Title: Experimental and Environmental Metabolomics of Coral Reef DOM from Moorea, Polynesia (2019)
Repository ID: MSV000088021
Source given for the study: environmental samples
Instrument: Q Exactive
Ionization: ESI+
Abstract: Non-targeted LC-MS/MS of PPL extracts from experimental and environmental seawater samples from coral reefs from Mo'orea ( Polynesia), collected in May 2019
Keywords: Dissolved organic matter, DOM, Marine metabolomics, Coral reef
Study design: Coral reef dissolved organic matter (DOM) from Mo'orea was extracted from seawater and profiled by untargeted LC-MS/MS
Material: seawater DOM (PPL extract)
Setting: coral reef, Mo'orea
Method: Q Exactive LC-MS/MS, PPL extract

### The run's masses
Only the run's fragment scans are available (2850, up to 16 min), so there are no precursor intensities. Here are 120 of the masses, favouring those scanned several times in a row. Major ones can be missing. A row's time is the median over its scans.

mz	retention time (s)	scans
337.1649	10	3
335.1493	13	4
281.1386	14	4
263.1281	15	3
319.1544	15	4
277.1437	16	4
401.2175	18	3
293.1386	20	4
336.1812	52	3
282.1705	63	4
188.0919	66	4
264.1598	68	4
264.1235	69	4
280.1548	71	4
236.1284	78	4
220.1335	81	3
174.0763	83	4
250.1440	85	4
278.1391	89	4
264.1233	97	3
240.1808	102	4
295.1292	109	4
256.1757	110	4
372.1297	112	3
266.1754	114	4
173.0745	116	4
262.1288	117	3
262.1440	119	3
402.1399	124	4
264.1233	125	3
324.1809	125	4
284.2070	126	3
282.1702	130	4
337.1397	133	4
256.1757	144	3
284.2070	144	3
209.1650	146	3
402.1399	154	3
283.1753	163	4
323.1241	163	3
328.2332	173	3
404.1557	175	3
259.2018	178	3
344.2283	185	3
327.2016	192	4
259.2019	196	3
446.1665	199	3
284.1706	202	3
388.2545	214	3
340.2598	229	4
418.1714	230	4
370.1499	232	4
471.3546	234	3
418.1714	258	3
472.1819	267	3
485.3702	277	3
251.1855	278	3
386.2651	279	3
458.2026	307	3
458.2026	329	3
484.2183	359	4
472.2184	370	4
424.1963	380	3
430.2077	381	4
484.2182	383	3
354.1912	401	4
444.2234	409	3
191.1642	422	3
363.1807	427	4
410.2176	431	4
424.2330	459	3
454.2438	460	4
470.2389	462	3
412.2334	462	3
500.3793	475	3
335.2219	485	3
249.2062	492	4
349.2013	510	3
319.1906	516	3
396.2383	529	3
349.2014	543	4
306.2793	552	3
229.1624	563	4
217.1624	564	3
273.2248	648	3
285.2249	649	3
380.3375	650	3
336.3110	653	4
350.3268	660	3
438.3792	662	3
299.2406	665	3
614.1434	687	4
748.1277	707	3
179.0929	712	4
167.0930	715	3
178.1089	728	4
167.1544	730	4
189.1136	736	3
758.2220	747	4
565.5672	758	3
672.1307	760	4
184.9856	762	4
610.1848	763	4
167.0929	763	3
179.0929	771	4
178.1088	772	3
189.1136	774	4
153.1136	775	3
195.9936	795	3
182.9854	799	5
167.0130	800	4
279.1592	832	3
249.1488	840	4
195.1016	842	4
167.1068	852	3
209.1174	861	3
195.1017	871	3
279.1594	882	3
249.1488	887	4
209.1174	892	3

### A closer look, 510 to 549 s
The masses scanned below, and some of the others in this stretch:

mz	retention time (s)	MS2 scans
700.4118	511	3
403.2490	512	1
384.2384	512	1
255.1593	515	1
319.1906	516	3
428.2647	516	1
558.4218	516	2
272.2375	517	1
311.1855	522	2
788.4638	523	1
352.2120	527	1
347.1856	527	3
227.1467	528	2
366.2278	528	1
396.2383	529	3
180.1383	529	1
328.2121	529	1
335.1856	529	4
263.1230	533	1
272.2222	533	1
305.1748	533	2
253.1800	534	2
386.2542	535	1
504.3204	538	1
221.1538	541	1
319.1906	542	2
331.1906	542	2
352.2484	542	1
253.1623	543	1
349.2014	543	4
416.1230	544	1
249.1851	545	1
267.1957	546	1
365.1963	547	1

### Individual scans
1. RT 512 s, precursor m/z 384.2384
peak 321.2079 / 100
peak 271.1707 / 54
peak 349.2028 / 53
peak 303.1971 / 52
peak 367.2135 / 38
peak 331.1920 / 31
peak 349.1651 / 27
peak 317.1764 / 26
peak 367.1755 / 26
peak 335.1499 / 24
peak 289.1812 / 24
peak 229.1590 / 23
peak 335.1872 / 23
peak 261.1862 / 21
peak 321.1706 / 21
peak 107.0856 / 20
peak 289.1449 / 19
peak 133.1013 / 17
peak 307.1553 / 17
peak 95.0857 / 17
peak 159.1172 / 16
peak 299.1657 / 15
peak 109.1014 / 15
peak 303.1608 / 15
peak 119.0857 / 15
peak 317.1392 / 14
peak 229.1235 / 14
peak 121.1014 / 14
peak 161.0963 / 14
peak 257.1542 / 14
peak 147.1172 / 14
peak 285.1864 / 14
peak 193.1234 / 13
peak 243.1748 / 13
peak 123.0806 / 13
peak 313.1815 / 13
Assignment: C20H34NO6+; most likely C20H30O6 as [M+NH4]+. No structure assigned.

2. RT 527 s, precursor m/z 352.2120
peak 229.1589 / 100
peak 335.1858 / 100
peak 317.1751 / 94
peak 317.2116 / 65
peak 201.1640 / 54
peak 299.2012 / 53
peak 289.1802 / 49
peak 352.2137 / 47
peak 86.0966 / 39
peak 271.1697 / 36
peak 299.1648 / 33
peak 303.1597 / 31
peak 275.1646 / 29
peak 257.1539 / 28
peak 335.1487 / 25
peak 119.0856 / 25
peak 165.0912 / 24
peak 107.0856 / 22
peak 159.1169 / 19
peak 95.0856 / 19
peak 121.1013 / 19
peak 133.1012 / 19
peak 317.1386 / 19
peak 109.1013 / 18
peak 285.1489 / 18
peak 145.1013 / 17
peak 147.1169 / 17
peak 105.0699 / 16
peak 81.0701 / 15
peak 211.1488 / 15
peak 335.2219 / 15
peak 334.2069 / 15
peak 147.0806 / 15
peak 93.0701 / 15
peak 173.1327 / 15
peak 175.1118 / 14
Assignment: Ion formula C19H30NO5+; adduct and structure open.
Fragment ions: 352.2137: C19H30NO5+ (precursor) | 335.1858: C19H27O5+ | 317.1751: C19H25O4+ | 303.1597: C18H23O4+ | 299.1648: C19H23O3+ | 289.1802: C18H25O3+ | 285.1489: C18H21O3+ | 275.1646: C17H23O3+ | 271.1697: C18H23O2+ | 257.1539: C17H21O2+ | 229.1589: C16H21O+ | 211.1488: C16H19+ | 201.1640: C15H21+ | 175.1118: C12H15O+ | 173.1327: C13H17+ | 165.0912: C10H13O2+ | 159.1169: C12H15+ | 147.1169: C11H15+ | 147.0806: C10H11O+ | 145.1013: C11H13+ | 133.1012: C10H13+ | 121.1013: C9H13+ | 119.0856: C9H11+ | 109.1013: C8H13+ | 107.0856: C8H11+ | 105.0699: C8H9+ | 95.0856: C7H11+ | 93.0701: C7H9+ | 81.0701: C6H9+

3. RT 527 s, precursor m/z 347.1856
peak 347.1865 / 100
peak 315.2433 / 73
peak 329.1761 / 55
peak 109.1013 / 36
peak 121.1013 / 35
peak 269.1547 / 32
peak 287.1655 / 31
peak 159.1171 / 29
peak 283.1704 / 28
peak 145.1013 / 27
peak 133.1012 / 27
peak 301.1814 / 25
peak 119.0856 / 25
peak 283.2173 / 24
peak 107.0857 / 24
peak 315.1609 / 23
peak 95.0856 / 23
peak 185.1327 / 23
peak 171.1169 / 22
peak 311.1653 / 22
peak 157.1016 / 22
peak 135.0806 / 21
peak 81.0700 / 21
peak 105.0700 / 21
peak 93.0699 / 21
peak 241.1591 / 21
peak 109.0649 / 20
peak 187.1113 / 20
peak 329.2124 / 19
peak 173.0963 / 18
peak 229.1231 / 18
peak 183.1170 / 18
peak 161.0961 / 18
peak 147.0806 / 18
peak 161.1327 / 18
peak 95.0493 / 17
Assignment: Ion formula C20H27O5+; adduct and structure open.
Fragment ions: 347.1865: C20H27O5+ (precursor) | 311.1653: C20H23O3+ | 287.1655: C18H23O3+ | 283.1704: C19H23O2+ | 269.1547: C18H21O2+ | 241.1591: C17H21O+ | 229.1231: C15H17O2+ | 187.1113: C13H15O+ | 185.1327: C14H17+ | 183.1170: C14H15+ | 173.0963: C12H13O+ | 171.1169: C13H15+ | 161.1327: C12H17+ | 161.0961: C11H13O+ | 159.1171: C12H15+ | 157.1016: C12H13+ | 147.0806: C10H11O+ | 145.1013: C11H13+ | 135.0806: C9H11O+ | 133.1012: C10H13+ | 121.1013: C9H13+ | 119.0856: C9H11+ | 109.1013: C8H13+ | 109.0649: C7H9O+ | 107.0857: C8H11+ | 105.0700: C8H9+ | 95.0856: C7H11+ | 95.0493: C6H7O+ | 93.0699: C7H9+ | 81.0700: C6H9+

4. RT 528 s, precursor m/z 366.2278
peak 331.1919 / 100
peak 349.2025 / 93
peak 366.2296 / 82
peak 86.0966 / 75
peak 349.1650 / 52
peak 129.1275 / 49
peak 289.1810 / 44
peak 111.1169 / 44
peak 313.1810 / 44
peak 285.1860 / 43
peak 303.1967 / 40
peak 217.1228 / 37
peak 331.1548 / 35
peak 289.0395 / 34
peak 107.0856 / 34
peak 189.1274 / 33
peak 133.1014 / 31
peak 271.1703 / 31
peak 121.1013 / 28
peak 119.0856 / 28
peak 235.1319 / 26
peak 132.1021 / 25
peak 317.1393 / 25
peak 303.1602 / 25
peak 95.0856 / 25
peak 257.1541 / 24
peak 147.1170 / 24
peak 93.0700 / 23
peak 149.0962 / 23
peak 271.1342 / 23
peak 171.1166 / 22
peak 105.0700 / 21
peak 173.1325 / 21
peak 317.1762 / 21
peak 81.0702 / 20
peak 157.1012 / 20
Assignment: Ion formula C20H32NO5+; adduct and structure open.
Fragment ions: 366.2296: C20H32NO5+ (precursor) | 313.1810: C20H25O3+ | 303.1967: C19H27O3+ | 303.1602: C18H23O4+ | 289.1810: C18H25O3+ | 285.1860: C19H25O2+ | 271.1703: C18H23O2+ | 257.1541: C17H21O2+ | 217.1228: C14H17O2+ | 189.1274: C13H17O+ | 173.1325: C13H17+ | 171.1166: C13H15+ | 157.1012: C12H13+ | 149.0962: C10H13O+ | 147.1170: C11H15+ | 133.1014: C10H13+ | 129.1275: C8H17O+ | 121.1013: C9H13+ | 119.0856: C9H11+ | 111.1169: C8H15+ | 107.0856: C8H11+ | 105.0700: C8H9+ | 95.0856: C7H11+ | 93.0700: C7H9+ | 81.0702: C6H9+

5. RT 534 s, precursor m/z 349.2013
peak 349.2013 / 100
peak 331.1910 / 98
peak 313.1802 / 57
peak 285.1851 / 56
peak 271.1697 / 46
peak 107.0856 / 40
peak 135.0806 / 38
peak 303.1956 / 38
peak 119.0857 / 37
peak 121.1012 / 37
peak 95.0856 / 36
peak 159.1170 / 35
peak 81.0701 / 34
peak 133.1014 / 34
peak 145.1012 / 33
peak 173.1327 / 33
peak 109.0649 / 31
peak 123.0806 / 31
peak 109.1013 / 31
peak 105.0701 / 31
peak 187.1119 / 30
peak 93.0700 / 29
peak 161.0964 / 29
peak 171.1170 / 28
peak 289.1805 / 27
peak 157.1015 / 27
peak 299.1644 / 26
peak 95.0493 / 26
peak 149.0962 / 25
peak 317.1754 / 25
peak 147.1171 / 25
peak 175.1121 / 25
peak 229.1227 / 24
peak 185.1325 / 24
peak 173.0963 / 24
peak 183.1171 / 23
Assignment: Ion formula C20H29O5+; adduct and structure open.
Fragment ions: 349.2013: C20H29O5+ (precursor) | 331.1910: C20H27O4+ | 317.1754: C19H25O4+ | 313.1802: C20H25O3+ | 303.1956: C19H27O3+ | 299.1644: C19H23O3+ | 289.1805: C18H25O3+ | 285.1851: C19H25O2+ | 271.1697: C18H23O2+ | 229.1227: C15H17O2+ | 187.1119: C13H15O+ | 185.1325: C14H17+ | 183.1171: C14H15+ | 175.1121: C12H15O+ | 173.1327: C13H17+ | 173.0963: C12H13O+ | 171.1170: C13H15+ | 161.0964: C11H13O+ | 159.1170: C12H15+ | 157.1015: C12H13+ | 149.0962: C10H13O+ | 147.1171: C11H15+ | 145.1012: C11H13+ | 135.0806: C9H11O+ | 133.1014: C10H13+ | 123.0806: C8H11O+ | 121.1012: C9H13+ | 119.0857: C9H11+ | 109.1013: C8H13+ | 109.0649: C7H9O+ | 107.0856: C8H11+ | 105.0701: C8H9+ | 95.0856: C7H11+ | 95.0493: C6H7O+ | 93.0700: C7H9+ | 81.0701: C6H9+

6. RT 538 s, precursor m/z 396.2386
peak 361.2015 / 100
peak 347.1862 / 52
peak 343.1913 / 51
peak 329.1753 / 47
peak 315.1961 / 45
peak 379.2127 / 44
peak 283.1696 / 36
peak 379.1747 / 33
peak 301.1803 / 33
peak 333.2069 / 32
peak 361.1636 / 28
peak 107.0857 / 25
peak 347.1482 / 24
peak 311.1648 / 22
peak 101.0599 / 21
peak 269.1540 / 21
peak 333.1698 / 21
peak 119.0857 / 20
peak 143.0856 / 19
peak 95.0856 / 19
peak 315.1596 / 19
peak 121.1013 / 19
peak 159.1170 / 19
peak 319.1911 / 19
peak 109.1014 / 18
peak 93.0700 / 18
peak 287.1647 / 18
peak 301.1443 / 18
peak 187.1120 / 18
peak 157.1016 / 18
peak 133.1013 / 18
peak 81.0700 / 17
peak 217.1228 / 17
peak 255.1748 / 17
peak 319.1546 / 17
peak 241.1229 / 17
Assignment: C21H34NO6+; most likely C21H30O6 as [M+NH4]+. No structure assigned.
Fragment ions: 379.2127: C21H31O6+ | 361.2015: C21H29O5+ | 347.1862: C20H27O5+ | 343.1913: C21H27O4+ | 333.2069: C20H29O4+ | 333.1698: C19H25O5+ | 329.1753: C20H25O4+ | 319.1911: C19H27O4+ | 319.1546: C18H23O5+ | 315.1961: C20H27O3+ | 315.1596: C19H23O4+ | 311.1648: C20H23O3+ | 301.1803: C19H25O3+ | 301.1443: C18H21O4+ | 287.1647: C18H23O3+ | 283.1696: C19H23O2+ | 269.1540: C18H21O2+ | 255.1748: C18H23O+ | 217.1228: C14H17O2+ | 187.1120: C13H15O+ | 159.1170: C12H15+ | 157.1016: C12H13+ | 143.0856: C11H11+ | 133.1013: C10H13+ | 121.1013: C9H13+ | 119.0857: C9H11+ | 109.1014: C8H13+ | 107.0857: C8H11+ | 101.0599: C5H9O2+ | 95.0856: C7H11+ | 93.0700: C7H9+ | 81.0700: C6H9+

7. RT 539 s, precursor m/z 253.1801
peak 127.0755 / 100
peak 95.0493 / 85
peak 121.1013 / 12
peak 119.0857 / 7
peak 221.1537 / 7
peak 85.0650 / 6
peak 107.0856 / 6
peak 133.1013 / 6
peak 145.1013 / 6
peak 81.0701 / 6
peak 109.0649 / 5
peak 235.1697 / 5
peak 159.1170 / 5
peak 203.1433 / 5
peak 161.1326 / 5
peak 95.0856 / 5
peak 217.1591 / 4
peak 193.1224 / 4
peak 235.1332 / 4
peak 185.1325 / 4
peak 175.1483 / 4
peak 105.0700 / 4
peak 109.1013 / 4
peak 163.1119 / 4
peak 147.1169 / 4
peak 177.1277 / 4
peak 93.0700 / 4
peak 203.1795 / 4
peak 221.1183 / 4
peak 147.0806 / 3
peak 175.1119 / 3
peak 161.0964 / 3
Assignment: C15H25O3+; most likely C15H24O3 as [M+H]+. No structure assigned.
Fragment ions: 235.1697: C15H23O2+ | 221.1537: C14H21O2+ | 217.1591: C15H21O+ | 203.1433: C14H19O+ | 193.1224: C12H17O2+ | 185.1325: C14H17+ | 175.1483: C13H19+ | 161.1326: C12H17+ | 159.1170: C12H15+ | 133.1013: C10H13+ | 127.0755: C7H11O2+ | 121.1013: C9H13+ | 119.0857: C9H11+ | 109.0649: C7H9O+ | 107.0856: C8H11+ | 105.0700: C8H9+ | 95.0856: C7H11+ | 95.0493: C6H7O+ | 85.0650: C5H9O+ | 81.0701: C6H9+

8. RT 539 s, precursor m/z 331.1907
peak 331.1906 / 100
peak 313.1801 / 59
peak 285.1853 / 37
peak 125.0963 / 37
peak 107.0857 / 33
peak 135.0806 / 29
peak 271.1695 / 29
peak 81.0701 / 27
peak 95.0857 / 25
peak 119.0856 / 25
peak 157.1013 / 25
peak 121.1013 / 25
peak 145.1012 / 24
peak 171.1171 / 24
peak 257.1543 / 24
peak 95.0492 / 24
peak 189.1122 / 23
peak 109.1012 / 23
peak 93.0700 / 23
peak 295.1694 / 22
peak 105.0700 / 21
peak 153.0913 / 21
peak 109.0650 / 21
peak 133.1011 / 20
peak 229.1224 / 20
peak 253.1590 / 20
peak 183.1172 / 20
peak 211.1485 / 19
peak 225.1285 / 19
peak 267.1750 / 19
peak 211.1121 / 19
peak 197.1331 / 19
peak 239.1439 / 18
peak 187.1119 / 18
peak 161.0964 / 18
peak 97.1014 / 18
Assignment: Ion formula C20H27O4+; adduct and structure open.
Fragment ions: 331.1906: C20H27O4+ (precursor) | 313.1801: C20H25O3+ | 295.1694: C20H23O2+ | 285.1853: C19H25O2+ | 271.1695: C18H23O2+ | 267.1750: C19H23O+ | 257.1543: C17H21O2+ | 253.1590: C18H21O+ | 239.1439: C17H19O+ | 229.1224: C15H17O2+ | 225.1285: C16H17O+ | 211.1485: C16H19+ | 211.1121: C15H15O+ | 197.1331: C15H17+ | 189.1122: C9H17O4+ | 187.1119: C13H15O+ | 183.1172: C14H15+ | 171.1171: C13H15+ | 161.0964: C11H13O+ | 157.1013: C12H13+ | 153.0913: C9H13O2+ | 145.1012: C11H13+ | 135.0806: C9H11O+ | 133.1011: C10H13+ | 125.0963: C8H13O+ | 121.1013: C9H13+ | 119.0856: C9H11+ | 109.1012: C8H13+ | 109.0650: C7H9O+ | 107.0857: C8H11+ | 105.0700: C8H9+ | 97.1014: C7H13+ | 95.0857: C7H11+ | 95.0492: C6H7O+ | 93.0700: C7H9+ | 81.0701: C6H9+

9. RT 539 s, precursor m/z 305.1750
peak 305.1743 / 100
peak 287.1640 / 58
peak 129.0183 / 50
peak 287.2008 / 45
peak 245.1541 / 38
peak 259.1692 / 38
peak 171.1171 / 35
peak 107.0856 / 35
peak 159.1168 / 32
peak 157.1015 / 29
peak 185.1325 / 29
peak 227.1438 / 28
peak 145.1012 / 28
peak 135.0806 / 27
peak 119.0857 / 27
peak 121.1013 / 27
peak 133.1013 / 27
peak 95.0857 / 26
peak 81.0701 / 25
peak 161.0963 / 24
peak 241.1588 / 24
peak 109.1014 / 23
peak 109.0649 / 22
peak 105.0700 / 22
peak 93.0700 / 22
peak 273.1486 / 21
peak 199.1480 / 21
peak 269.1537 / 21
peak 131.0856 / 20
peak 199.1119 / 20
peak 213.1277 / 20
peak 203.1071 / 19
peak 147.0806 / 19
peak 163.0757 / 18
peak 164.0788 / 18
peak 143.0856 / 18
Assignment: Ion formula C18H25O4+; adduct and structure open.
Fragment ions: 305.1743: C18H25O4+ (precursor) | 287.1640: C18H23O3+ | 273.1486: C17H21O3+ | 269.1537: C18H21O2+ | 259.1692: C17H23O2+ | 245.1541: C16H21O2+ | 241.1588: C17H21O+ | 227.1438: C16H19O+ | 213.1277: C15H17O+ | 203.1071: C13H15O2+ | 199.1480: C15H19+ | 199.1119: C14H15O+ | 185.1325: C14H17+ | 171.1171: C13H15+ | 163.0757: C10H11O2+ | 161.0963: C11H13O+ | 159.1168: C12H15+ | 157.1015: C12H13+ | 147.0806: C10H11O+ | 145.1012: C11H13+ | 143.0856: C11H11+ | 135.0806: C9H11O+ | 133.1013: C10H13+ | 131.0856: C10H11+ | 129.0183: C5H5O4+ | 121.1013: C9H13+ | 119.0857: C9H11+ | 109.1014: C8H13+ | 109.0649: C7H9O+ | 107.0856: C8H11+ | 105.0700: C8H9+ | 95.0857: C7H11+ | 93.0700: C7H9+ | 81.0701: C6H9+

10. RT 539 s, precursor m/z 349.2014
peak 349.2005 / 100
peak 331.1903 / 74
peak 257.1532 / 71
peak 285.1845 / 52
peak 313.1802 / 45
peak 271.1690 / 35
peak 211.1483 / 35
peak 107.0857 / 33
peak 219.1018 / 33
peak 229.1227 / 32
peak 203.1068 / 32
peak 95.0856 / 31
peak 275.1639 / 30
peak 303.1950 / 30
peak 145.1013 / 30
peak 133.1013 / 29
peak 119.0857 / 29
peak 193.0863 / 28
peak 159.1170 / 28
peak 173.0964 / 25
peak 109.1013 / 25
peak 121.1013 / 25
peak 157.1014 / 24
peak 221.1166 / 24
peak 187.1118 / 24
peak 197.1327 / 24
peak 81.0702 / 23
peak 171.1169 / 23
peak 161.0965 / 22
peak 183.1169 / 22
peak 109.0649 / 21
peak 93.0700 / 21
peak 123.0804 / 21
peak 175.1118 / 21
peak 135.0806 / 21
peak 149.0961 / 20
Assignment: C20H29O5+; most likely C20H28O5 as [M+H]+. No structure assigned.
Fragment ions: 349.2005: C20H29O5+ (precursor) | 331.1903: C20H27O4+ | 313.1802: C20H25O3+ | 303.1950: C19H27O3+ | 285.1845: C19H25O2+ | 275.1639: C17H23O3+ | 271.1690: C18H23O2+ | 257.1532: C17H21O2+ | 229.1227: C15H17O2+ | 221.1166: C13H17O3+ | 219.1018: C13H15O3+ | 211.1483: C16H19+ | 203.1068: C13H15O2+ | 197.1327: C15H17+ | 193.0863: C11H13O3+ | 187.1118: C13H15O+ | 183.1169: C14H15+ | 175.1118: C12H15O+ | 173.0964: C12H13O+ | 171.1169: C13H15+ | 161.0965: C11H13O+ | 159.1170: C12H15+ | 157.1014: C12H13+ | 149.0961: C10H13O+ | 145.1013: C11H13+ | 135.0806: C9H11O+ | 133.1013: C10H13+ | 123.0804: C8H11O+ | 121.1013: C9H13+ | 119.0857: C9H11+ | 109.1013: C8H13+ | 109.0649: C7H9O+ | 107.0857: C8H11+ | 95.0856: C7H11+ | 93.0700: C7H9+ | 81.0702: C6H9+

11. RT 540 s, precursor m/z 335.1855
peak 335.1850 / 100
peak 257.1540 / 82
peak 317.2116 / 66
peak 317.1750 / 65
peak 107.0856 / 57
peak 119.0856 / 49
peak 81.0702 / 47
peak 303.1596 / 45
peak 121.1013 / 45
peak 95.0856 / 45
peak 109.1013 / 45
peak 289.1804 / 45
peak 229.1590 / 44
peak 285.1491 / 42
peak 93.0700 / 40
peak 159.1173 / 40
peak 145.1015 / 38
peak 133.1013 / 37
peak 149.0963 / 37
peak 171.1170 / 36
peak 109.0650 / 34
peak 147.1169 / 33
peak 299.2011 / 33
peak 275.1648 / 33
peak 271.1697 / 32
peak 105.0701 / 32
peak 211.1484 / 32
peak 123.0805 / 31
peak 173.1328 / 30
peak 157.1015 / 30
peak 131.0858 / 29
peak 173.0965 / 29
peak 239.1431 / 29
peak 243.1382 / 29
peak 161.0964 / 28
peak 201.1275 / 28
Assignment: Ion formula C19H27O5+; adduct and structure open.
Fragment ions: 335.1850: C19H27O5+ (precursor) | 317.1750: C19H25O4+ | 303.1596: C18H23O4+ | 289.1804: C18H25O3+ | 285.1491: C18H21O3+ | 275.1648: C17H23O3+ | 271.1697: C18H23O2+ | 257.1540: C17H21O2+ | 243.1382: C16H19O2+ | 239.1431: C17H19O+ | 229.1590: C16H21O+ | 211.1484: C16H19+ | 201.1275: C14H17O+ | 173.1328: C13H17+ | 173.0965: C12H13O+ | 171.1170: C13H15+ | 161.0964: C11H13O+ | 159.1173: C12H15+ | 157.1015: C12H13+ | 149.0963: C10H13O+ | 147.1169: C11H15+ | 145.1015: C11H13+ | 133.1013: C10H13+ | 131.0858: C10H11+ | 123.0805: C8H11O+ | 121.1013: C9H13+ | 119.0856: C9H11+ | 109.1013: C8H13+ | 109.0650: C7H9O+ | 107.0856: C8H11+ | 105.0701: C8H9+ | 95.0856: C7H11+ | 93.0700: C7H9+ | 81.0702: C6H9+

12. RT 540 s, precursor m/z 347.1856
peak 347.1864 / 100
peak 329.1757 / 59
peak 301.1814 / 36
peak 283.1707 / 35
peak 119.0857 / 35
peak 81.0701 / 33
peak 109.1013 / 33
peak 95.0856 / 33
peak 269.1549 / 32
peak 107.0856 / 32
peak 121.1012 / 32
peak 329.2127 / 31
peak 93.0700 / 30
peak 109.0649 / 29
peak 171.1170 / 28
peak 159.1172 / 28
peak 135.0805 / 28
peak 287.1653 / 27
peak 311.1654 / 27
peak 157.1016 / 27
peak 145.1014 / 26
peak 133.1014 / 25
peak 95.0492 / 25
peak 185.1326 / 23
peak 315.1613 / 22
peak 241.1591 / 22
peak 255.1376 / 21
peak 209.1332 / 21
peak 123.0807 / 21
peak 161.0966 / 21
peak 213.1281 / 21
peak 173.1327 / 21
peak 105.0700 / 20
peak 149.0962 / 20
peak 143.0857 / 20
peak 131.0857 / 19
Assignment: Ion formula C20H27O5+; adduct and structure open.
Fragment ions: 347.1864: C20H27O5+ (precursor) | 329.1757: C20H25O4+ | 311.1654: C20H23O3+ | 287.1653: C18H23O3+ | 269.1549: C18H21O2+ | 255.1376: C17H19O2+ | 241.1591: C17H21O+ | 213.1281: C15H17O+ | 209.1332: C16H17+ | 185.1326: C14H17+ | 173.1327: C13H17+ | 171.1170: C13H15+ | 161.0966: C11H13O+ | 159.1172: C12H15+ | 157.1016: C12H13+ | 149.0962: C10H13O+ | 145.1014: C11H13+ | 143.0857: C11H11+ | 135.0805: C9H11O+ | 133.1014: C10H13+ | 131.0857: C10H11+ | 123.0807: C8H11O+ | 121.1012: C9H13+ | 119.0857: C9H11+ | 109.1013: C8H13+ | 109.0649: C7H9O+ | 107.0856: C8H11+ | 105.0700: C8H9+ | 95.0856: C7H11+ | 95.0492: C6H7O+ | 93.0700: C7H9+ | 81.0701: C6H9+

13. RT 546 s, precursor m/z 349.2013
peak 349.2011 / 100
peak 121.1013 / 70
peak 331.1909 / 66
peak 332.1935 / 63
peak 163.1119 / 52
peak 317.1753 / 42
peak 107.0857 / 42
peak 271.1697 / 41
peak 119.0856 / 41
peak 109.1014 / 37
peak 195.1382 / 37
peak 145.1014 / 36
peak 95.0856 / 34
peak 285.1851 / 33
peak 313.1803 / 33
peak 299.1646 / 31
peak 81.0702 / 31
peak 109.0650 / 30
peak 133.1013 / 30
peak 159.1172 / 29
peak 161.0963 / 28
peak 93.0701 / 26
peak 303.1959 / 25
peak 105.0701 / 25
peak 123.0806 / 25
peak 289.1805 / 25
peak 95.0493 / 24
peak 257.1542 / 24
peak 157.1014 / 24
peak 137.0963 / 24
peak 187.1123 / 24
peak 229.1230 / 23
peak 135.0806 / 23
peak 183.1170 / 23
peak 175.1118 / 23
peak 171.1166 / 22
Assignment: Ion formula C20H29O5+; adduct and structure open.
Fragment ions: 349.2011: C20H29O5+ (precursor) | 331.1909: C20H27O4+ | 317.1753: C19H25O4+ | 313.1803: C20H25O3+ | 303.1959: C19H27O3+ | 299.1646: C19H23O3+ | 289.1805: C18H25O3+ | 285.1851: C19H25O2+ | 271.1697: C18H23O2+ | 257.1542: C17H21O2+ | 229.1230: C15H17O2+ | 195.1382: C12H19O2+ | 187.1123: C13H15O+ | 183.1170: C14H15+ | 175.1118: C12H15O+ | 171.1166: C13H15+ | 163.1119: C11H15O+ | 161.0963: C11H13O+ | 159.1172: C12H15+ | 157.1014: C12H13+ | 145.1014: C11H13+ | 137.0963: C9H13O+ | 135.0806: C9H11O+ | 133.1013: C10H13+ | 123.0806: C8H11O+ | 121.1013: C9H13+ | 119.0856: C9H11+ | 109.1014: C8H13+ | 109.0650: C7H9O+ | 107.0857: C8H11+ | 105.0701: C8H9+ | 95.0856: C7H11+ | 95.0493: C6H7O+ | 93.0701: C7H9+ | 81.0702: C6H9+

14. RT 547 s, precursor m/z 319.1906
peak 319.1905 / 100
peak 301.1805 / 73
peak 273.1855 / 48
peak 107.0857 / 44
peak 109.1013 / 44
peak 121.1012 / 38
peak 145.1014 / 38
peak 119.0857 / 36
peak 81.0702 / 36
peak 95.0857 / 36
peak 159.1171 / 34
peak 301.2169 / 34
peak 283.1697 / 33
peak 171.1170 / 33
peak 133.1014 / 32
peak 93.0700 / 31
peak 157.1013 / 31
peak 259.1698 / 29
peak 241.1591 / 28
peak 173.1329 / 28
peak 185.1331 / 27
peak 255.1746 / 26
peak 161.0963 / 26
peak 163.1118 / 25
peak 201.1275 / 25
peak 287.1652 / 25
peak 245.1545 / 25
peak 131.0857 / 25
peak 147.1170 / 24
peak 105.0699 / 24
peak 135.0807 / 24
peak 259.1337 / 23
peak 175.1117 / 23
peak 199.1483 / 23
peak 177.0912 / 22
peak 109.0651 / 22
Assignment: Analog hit: 3,8,12,16-tetramethyl-7,18-dioxatricyclo[13.3.0.06,8]octadeca-2,11,15-trien-17-one | CC1=CCCC2(C)OC2CCC(C)=CC2OC(=O)C(C)=C2CC1 | [M+H]+ | delta +1.9793 | +O -CH2. (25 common, 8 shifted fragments) That gives C19H26O4 ([M+H]+). The link is tentative.
Fragment ions: 319.1905: C19H27O4+ (precursor) | 301.1805: C19H25O3+ | 283.1697: C19H23O2+ | 273.1855: C18H25O2+ | 259.1698: C17H23O2+ | 255.1746: C18H23O+ | 241.1591: C17H21O+ | 201.1275: C14H17O+ | 185.1331: C14H17+ | 177.0912: C11H13O2+ | 175.1117: C12H15O+ | 173.1329: C13H17+ | 171.1170: C13H15+ | 161.0963: C11H13O+ | 159.1171: C12H15+ | 157.1013: C12H13+ | 147.1170: C11H15+ | 145.1014: C11H13+ | 135.0807: C9H11O+ | 133.1014: C10H13+ | 131.0857: C10H11+ | 121.1012: C9H13+ | 119.0857: C9H11+ | 109.1013: C8H13+ | 109.0651: C7H9O+ | 107.0857: C8H11+ | 105.0699: C8H9+ | 95.0857: C7H11+ | 93.0700: C7H9+ | 81.0702: C6H9+

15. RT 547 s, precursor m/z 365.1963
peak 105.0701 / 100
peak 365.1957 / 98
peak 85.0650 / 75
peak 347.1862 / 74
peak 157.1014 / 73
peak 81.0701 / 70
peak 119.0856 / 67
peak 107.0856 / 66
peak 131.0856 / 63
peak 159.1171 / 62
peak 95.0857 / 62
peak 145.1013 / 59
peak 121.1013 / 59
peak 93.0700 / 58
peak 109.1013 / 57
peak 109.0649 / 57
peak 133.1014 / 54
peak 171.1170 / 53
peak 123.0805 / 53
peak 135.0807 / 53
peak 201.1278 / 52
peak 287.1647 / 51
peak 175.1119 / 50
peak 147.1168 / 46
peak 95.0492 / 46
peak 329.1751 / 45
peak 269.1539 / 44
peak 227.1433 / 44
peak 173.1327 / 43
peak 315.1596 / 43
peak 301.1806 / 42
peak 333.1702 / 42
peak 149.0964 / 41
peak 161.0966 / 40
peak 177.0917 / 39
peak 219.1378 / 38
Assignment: Ion formula C20H29O6+; adduct and structure open.
Fragment ions: 365.1957: C20H29O6+ (precursor) | 347.1862: C20H27O5+ | 333.1702: C19H25O5+ | 329.1751: C20H25O4+ | 315.1596: C19H23O4+ | 301.1806: C19H25O3+ | 287.1647: C18H23O3+ | 269.1539: C18H21O2+ | 227.1433: C16H19O+ | 219.1378: C14H19O2+ | 201.1278: C14H17O+ | 177.0917: C11H13O2+ | 175.1119: C12H15O+ | 173.1327: C13H17+ | 171.1170: C13H15+ | 161.0966: C11H13O+ | 159.1171: C12H15+ | 157.1014: C12H13+ | 149.0964: C10H13O+ | 147.1168: C11H15+ | 145.1013: C11H13+ | 135.0807: C9H11O+ | 133.1014: C10H13+ | 131.0856: C10H11+ | 123.0805: C8H11O+ | 121.1013: C9H13+ | 119.0856: C9H11+ | 109.1013: C8H13+ | 109.0649: C7H9O+ | 107.0856: C8H11+ | 105.0701: C8H9+ | 95.0857: C7H11+ | 95.0492: C6H7O+ | 93.0700: C7H9+ | 85.0650: C5H9O+ | 81.0701: C6H9+

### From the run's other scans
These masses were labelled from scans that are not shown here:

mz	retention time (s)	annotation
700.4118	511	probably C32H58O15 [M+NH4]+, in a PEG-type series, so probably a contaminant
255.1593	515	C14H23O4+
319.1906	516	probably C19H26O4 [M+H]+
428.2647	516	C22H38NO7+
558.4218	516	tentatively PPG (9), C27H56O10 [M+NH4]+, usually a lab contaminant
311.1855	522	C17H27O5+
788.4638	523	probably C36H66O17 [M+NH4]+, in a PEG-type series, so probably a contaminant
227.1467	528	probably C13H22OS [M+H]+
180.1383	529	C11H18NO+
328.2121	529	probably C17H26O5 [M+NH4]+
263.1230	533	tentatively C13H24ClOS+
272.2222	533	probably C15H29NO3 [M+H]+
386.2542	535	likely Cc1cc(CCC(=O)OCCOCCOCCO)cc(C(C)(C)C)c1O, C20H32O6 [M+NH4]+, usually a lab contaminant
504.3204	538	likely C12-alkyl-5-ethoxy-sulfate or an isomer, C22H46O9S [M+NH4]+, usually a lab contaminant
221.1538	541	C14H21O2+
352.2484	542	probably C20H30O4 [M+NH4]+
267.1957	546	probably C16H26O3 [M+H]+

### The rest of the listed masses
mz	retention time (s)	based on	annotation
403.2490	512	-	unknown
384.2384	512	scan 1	probably C20H30O6 [M+NH4]+
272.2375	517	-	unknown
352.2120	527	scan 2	C19H30NO5+
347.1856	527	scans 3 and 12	C20H27O5+
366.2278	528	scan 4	C20H32NO5+
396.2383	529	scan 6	probably C21H30O6 [M+NH4]+
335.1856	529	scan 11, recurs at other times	C19H27O5+ (perhaps background, or a peak's tail)
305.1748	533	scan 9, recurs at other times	C18H25O4+ (perhaps background, or a peak's tail)
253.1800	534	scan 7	probably C15H24O3 [M+H]+
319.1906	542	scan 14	probably C19H26O4 [M+H]+
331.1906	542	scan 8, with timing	probably [M+H-H2O]+ of the molecule that gives 349.2014 (C20H28O5)
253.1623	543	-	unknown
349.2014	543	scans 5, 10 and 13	probably C20H28O5 [M+H]+
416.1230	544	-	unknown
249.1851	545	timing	probably [M+H-H2O]+ of the molecule that gives 267.1957 (C16H26O3)
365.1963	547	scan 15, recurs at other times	C20H29O6+ (perhaps background, or a peak's tail)

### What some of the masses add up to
- At 543 s, 2 masses probably come from one molecule, C20H28O5: 349.2014 [M+H]+ and 331.1906 [M+H-H2O]+.
- At 546 s, 2 masses probably come from one molecule, C16H26O3: 267.1957 [M+H]+ and 249.1851 [M+H-H2O]+.